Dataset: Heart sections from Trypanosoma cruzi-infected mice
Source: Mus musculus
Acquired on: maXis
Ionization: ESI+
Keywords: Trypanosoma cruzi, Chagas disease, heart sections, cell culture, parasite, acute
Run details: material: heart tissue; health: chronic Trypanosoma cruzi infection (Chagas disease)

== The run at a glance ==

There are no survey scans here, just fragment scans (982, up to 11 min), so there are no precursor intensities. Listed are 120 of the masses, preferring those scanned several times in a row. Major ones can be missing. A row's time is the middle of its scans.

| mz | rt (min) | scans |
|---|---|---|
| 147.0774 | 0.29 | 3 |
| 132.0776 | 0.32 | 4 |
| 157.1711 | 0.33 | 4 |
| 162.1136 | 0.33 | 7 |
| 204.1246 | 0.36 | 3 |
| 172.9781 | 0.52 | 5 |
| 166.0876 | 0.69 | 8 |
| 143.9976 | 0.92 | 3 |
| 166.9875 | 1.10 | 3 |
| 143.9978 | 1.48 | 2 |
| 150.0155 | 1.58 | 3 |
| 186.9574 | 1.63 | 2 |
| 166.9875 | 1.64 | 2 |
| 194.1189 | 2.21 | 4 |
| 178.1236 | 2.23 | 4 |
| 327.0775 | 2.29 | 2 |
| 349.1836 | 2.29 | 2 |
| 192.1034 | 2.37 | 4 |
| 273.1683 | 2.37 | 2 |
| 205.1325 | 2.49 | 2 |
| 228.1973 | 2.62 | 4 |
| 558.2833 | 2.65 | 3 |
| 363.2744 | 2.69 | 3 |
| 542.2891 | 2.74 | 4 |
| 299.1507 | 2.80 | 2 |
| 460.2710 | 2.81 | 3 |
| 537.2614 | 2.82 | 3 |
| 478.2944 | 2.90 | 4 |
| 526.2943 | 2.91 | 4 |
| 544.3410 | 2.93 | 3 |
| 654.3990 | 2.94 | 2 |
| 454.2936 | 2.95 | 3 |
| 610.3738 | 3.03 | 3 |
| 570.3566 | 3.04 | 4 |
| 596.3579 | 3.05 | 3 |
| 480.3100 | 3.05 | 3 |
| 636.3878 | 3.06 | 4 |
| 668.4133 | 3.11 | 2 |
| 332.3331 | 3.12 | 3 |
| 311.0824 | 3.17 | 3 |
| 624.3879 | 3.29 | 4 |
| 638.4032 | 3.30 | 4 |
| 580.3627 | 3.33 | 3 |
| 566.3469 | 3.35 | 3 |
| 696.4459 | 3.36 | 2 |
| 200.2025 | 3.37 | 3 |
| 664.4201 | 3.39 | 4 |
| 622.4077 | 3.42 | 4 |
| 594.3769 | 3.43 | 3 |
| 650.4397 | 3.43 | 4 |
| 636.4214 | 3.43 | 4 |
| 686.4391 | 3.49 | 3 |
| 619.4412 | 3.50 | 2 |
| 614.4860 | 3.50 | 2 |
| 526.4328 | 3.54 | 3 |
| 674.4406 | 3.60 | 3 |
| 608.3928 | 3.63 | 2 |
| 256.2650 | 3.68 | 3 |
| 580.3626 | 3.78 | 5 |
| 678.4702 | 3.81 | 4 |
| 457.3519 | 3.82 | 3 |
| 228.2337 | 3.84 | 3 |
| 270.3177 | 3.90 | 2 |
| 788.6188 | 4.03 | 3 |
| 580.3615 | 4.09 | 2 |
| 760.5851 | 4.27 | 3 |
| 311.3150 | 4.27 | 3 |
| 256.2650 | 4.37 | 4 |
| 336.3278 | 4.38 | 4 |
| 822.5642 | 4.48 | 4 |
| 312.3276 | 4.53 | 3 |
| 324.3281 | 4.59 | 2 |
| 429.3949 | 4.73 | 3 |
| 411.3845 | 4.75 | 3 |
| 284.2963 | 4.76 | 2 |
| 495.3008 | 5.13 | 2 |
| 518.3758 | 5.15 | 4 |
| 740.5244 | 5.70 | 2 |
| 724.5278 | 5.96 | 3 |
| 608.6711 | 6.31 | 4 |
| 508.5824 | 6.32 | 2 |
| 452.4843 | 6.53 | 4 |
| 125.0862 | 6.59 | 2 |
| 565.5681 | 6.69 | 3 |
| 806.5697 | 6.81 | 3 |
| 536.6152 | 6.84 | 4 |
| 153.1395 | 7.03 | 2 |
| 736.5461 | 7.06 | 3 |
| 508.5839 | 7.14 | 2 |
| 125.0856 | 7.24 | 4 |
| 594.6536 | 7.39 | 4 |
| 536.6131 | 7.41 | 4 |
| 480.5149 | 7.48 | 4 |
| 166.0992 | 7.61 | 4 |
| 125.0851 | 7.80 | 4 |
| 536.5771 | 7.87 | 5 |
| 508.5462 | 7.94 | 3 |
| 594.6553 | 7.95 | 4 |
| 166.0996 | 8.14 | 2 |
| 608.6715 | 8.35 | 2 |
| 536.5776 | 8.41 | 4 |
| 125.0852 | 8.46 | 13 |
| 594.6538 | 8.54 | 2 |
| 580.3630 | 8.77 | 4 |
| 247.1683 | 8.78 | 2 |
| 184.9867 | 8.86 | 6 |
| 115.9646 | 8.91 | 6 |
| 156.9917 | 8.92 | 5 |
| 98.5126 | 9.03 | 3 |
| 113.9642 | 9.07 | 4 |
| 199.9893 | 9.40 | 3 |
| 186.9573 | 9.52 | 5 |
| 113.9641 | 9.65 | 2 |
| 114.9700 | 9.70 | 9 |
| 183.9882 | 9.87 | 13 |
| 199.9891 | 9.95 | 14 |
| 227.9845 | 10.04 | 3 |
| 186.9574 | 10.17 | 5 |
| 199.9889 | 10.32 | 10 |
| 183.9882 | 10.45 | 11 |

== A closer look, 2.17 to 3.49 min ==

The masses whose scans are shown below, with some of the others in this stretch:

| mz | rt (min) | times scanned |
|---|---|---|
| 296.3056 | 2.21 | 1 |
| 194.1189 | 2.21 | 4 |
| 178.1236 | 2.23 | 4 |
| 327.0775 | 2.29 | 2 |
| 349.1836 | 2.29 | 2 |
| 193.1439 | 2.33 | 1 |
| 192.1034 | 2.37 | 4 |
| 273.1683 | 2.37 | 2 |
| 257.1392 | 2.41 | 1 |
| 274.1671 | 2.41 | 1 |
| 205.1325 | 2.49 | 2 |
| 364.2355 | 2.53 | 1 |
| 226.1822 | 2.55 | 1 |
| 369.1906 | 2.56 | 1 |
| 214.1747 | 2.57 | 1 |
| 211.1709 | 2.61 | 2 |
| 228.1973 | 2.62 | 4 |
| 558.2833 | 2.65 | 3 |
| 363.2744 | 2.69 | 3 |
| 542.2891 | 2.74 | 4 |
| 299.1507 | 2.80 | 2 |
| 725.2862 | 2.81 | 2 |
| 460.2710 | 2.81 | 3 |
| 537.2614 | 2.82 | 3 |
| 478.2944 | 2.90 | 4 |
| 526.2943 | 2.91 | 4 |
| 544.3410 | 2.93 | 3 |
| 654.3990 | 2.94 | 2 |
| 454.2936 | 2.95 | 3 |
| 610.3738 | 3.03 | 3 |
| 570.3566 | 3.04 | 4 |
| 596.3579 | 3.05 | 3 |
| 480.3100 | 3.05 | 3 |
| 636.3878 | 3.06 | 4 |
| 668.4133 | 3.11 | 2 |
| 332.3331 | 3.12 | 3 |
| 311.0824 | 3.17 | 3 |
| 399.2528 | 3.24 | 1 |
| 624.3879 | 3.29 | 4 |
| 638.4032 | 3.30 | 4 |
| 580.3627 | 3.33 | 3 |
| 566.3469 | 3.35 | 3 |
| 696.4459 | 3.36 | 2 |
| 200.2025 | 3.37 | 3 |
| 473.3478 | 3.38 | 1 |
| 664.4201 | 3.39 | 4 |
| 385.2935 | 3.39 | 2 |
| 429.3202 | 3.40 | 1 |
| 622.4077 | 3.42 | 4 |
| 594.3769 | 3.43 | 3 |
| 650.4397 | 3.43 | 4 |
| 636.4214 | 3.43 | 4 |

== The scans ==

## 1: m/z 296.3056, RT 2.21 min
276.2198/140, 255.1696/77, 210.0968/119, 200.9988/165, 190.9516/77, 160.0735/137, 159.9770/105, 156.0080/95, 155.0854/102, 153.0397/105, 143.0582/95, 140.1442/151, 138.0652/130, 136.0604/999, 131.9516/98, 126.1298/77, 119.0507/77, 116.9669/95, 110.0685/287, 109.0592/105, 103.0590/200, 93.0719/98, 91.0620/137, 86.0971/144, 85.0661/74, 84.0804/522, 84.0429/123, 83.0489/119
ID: Fragments with one fitting formula: 140.1442 C9H18N+, 86.0971 C5H12N+, 85.0661 C5H9O+, 84.0804 C5H10N+.

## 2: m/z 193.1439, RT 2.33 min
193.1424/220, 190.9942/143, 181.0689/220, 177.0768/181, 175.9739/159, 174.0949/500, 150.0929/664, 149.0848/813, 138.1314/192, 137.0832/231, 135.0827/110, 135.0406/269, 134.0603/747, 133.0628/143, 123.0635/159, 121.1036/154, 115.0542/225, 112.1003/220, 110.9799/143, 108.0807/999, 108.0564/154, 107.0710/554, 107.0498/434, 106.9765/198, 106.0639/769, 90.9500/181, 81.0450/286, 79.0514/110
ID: Fragments with one fitting formula: 107.0710 C4H11O3+, 81.0450 C4H5N2+.

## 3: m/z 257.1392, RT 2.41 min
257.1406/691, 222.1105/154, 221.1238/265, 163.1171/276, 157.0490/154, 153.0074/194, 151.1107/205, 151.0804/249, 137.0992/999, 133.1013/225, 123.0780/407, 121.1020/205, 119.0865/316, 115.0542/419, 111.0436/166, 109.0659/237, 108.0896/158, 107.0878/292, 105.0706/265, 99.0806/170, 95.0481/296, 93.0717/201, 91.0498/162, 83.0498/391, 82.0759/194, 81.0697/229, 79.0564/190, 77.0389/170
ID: Best ion formula, uncertain: C13H21O5+. This scan alone may not settle the call. Much of the strong signal is not assigned to this ion.

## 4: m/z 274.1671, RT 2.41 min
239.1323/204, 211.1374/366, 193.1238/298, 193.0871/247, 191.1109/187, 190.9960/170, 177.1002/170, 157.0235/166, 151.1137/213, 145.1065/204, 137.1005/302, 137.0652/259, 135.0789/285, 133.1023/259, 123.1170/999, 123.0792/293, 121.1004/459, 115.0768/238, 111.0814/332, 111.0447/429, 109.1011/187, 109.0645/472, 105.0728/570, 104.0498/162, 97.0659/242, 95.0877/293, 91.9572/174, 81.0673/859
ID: Fragments with one fitting formula: 151.1137 C10H15O+, 115.0768 C6H11O2+.

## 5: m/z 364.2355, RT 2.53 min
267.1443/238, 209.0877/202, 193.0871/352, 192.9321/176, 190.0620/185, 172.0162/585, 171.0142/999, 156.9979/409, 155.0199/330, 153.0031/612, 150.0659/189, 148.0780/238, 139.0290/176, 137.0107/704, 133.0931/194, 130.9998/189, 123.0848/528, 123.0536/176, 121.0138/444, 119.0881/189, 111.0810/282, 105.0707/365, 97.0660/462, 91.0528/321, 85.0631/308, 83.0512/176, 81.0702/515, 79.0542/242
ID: Fragments with one fitting formula: 105.0707 C8H9+, 81.0702 C6H9+.

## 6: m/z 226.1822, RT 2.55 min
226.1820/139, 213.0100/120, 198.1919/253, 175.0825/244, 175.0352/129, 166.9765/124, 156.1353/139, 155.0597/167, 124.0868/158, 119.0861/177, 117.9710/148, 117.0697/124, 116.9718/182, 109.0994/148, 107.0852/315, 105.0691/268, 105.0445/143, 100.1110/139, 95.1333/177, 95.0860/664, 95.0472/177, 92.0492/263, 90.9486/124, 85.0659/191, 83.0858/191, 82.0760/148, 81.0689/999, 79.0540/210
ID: The ion is C13H24NO2+. This scan alone may not settle the call. (p = 0.93).
Fragment ions:
- 226.1820: C13H24NO2+ precursor
- 119.0861: C9H11+
- 117.0697: C9H9+
- 107.0852: C8H11+
- 105.0691: C8H9+
- 100.1110: C6H14N+
- 95.0860: C7H11+
- 92.0492: C6H6N+
- 85.0659: C5H9O+
- 83.0858: C6H11+
- 81.0689: C6H9+
- 79.0540: C6H7+

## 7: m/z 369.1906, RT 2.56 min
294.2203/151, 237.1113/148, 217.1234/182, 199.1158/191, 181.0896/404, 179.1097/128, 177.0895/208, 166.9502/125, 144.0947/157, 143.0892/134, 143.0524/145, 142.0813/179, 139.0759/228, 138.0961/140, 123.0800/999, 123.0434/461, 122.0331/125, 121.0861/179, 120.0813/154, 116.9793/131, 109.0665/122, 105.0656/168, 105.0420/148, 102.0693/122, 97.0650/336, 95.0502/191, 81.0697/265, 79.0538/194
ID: Fragments with one fitting formula: 121.0861 C5H13O3+, 120.0813 C8H10N+, 109.0665 C7H9O+, 105.0656 C3H9N2O2+.

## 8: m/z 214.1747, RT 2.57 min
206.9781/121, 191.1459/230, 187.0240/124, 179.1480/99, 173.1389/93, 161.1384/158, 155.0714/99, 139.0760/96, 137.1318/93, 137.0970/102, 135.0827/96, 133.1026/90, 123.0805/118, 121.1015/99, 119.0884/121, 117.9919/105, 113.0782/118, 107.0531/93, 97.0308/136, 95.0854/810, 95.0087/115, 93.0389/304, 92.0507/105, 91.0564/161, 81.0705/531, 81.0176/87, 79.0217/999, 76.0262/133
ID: Unknown.

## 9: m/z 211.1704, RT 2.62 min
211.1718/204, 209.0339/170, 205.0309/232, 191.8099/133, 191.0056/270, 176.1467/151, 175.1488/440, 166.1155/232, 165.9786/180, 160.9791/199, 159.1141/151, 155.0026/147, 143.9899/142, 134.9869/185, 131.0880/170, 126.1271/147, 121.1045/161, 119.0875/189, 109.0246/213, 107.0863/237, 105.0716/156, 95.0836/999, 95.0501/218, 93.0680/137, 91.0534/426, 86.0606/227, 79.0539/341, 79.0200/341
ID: Best ion formula, uncertain: C13H23O2+. Much of the strong signal is not assigned to this ion.

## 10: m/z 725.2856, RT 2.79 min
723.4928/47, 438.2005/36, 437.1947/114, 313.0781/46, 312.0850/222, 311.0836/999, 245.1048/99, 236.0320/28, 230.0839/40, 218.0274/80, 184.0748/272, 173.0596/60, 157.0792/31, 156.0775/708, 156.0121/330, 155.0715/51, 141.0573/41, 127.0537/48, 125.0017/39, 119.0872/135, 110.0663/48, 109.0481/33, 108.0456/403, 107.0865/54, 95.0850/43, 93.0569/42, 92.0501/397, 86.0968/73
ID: Fragments with one fitting formula: 119.0872 C9H11+, 107.0865 C8H11+, 92.0501 C6H6N+, 86.0968 C5H12N+.

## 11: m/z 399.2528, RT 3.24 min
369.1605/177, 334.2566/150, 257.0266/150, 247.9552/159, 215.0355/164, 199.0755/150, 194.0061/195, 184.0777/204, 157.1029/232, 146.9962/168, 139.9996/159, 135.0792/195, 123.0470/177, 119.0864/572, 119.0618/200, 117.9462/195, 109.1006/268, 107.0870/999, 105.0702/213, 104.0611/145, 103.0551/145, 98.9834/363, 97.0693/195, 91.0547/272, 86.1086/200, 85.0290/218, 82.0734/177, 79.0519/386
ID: Best ion formula, uncertain: C25H35O4+. Much of the strong signal is not assigned to this ion.

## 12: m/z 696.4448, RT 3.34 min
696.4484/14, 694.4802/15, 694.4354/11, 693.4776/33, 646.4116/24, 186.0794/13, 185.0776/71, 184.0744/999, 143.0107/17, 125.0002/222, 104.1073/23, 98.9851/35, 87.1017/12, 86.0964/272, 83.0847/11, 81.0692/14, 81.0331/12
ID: Fragments with one fitting formula: 86.0964 C5H12N+. Formula candidates: C39H63NNaO8+, score 0.09.

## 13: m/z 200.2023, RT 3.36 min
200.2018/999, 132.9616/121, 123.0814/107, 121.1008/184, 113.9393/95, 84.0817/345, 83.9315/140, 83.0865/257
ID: Best ion formula, uncertain: C12H26NO+.

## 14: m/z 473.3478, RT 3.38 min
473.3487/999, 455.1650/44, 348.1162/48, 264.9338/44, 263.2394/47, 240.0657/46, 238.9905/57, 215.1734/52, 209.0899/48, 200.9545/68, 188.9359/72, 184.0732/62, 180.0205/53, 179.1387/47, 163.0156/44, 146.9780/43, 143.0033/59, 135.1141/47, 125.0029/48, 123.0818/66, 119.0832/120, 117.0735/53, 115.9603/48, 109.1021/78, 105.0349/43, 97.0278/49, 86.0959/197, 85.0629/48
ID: Fragments with one fitting formula: 123.0818 C8H11O+, 109.1021 C8H13+, 86.0959 C5H12N+.

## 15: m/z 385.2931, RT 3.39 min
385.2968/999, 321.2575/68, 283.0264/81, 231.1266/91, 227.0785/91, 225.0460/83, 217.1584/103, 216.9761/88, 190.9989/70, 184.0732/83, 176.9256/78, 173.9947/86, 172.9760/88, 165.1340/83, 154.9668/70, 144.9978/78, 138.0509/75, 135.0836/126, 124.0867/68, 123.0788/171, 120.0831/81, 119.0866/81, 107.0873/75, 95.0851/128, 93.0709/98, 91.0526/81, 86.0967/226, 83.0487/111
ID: Fragments with one fitting formula: 119.0866 C9H11+, 107.0873 C8H11+, 93.0709 C7H9+, 86.0967 C5H12N+.

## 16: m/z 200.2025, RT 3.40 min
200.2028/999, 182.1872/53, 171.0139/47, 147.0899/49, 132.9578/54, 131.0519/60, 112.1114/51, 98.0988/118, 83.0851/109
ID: Best ion formula, uncertain: C12H26NO+. This scan alone may not settle the call.

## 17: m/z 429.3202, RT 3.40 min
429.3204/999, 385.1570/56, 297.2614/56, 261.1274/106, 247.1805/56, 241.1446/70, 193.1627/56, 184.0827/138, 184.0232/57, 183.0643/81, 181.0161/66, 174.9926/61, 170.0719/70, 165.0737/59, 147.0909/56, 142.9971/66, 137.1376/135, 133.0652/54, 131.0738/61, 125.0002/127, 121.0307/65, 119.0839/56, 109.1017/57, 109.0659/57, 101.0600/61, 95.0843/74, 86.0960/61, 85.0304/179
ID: Fragments with one fitting formula: 142.9971 C5H3O5+, 109.1017 C8H13+, 86.0960 C5H12N+.

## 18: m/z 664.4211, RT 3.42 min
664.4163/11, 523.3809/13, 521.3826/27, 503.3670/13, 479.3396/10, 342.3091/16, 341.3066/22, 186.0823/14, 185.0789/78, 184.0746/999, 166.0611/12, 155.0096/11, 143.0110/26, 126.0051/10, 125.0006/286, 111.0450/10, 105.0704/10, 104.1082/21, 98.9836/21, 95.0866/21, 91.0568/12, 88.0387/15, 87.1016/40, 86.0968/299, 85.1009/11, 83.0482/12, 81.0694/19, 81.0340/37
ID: Best ion formula, uncertain: C33H63NO10P+.
Fragment ions:
- 184.0746: C5H15NO4P+
- 86.0968: C5H12N+

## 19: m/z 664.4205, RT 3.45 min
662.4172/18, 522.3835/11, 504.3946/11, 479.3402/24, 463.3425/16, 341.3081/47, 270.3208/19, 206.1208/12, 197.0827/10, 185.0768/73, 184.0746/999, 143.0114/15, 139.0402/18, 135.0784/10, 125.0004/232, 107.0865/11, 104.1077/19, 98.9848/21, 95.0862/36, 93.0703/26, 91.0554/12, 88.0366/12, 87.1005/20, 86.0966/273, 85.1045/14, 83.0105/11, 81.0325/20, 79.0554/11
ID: Best ion formula, uncertain: C33H63NO10P+.
Fragment ions:
- 341.3081: C21H41O3+
- 184.0746: C5H15NO4P+
- 86.0966: C5H12N+

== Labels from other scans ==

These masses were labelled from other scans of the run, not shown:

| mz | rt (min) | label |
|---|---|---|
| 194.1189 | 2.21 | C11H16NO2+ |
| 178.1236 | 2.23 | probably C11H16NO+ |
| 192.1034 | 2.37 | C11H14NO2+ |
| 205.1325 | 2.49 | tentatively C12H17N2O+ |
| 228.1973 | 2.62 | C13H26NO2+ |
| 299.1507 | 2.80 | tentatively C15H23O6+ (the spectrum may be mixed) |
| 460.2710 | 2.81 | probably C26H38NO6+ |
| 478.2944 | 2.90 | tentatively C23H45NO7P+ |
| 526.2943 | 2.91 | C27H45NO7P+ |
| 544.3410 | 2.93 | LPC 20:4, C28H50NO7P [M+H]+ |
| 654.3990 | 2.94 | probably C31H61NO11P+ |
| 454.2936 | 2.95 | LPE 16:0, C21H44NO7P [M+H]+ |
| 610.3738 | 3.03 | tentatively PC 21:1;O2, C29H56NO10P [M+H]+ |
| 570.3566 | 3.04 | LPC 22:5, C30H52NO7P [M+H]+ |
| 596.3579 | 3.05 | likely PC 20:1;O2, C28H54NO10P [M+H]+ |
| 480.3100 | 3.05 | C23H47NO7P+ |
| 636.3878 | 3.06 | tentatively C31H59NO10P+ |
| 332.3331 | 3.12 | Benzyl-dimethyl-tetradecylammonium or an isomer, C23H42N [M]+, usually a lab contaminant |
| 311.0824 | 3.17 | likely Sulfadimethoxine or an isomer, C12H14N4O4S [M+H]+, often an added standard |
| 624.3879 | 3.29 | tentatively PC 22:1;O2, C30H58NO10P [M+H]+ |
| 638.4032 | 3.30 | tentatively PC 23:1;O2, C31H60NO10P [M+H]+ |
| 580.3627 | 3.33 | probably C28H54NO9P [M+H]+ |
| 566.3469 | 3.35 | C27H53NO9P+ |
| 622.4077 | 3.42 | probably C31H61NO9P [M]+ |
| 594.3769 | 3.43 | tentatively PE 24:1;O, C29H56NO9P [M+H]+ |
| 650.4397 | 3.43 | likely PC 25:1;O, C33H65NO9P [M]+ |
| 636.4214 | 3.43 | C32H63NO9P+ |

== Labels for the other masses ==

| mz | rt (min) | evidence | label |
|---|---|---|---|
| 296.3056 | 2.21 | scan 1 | no label |
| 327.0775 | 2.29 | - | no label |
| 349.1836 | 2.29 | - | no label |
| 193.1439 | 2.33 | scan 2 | no label |
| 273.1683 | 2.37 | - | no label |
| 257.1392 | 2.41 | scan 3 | tentatively C13H21O5+ (the spectrum may be mixed) |
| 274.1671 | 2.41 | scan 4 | no label |
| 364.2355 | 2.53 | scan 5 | no label |
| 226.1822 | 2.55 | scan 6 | probably C13H24NO2+ |
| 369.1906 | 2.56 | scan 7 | no label |
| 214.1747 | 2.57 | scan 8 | no label |
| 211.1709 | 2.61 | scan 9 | tentatively C13H23O2+ (the spectrum may be mixed) |
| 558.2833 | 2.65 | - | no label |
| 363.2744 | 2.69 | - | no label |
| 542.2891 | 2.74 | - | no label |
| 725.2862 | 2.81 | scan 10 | no label |
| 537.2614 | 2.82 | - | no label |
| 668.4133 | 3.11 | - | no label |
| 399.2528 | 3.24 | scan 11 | tentatively C25H35O4+ (the spectrum may be mixed) |
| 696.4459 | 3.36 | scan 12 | no label |
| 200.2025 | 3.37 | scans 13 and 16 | tentatively C12H26NO+ |
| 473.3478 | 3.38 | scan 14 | no label |
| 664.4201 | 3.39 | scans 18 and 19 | tentatively C33H63NO10P+ |
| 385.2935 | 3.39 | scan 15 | no label |
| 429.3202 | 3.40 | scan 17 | no label |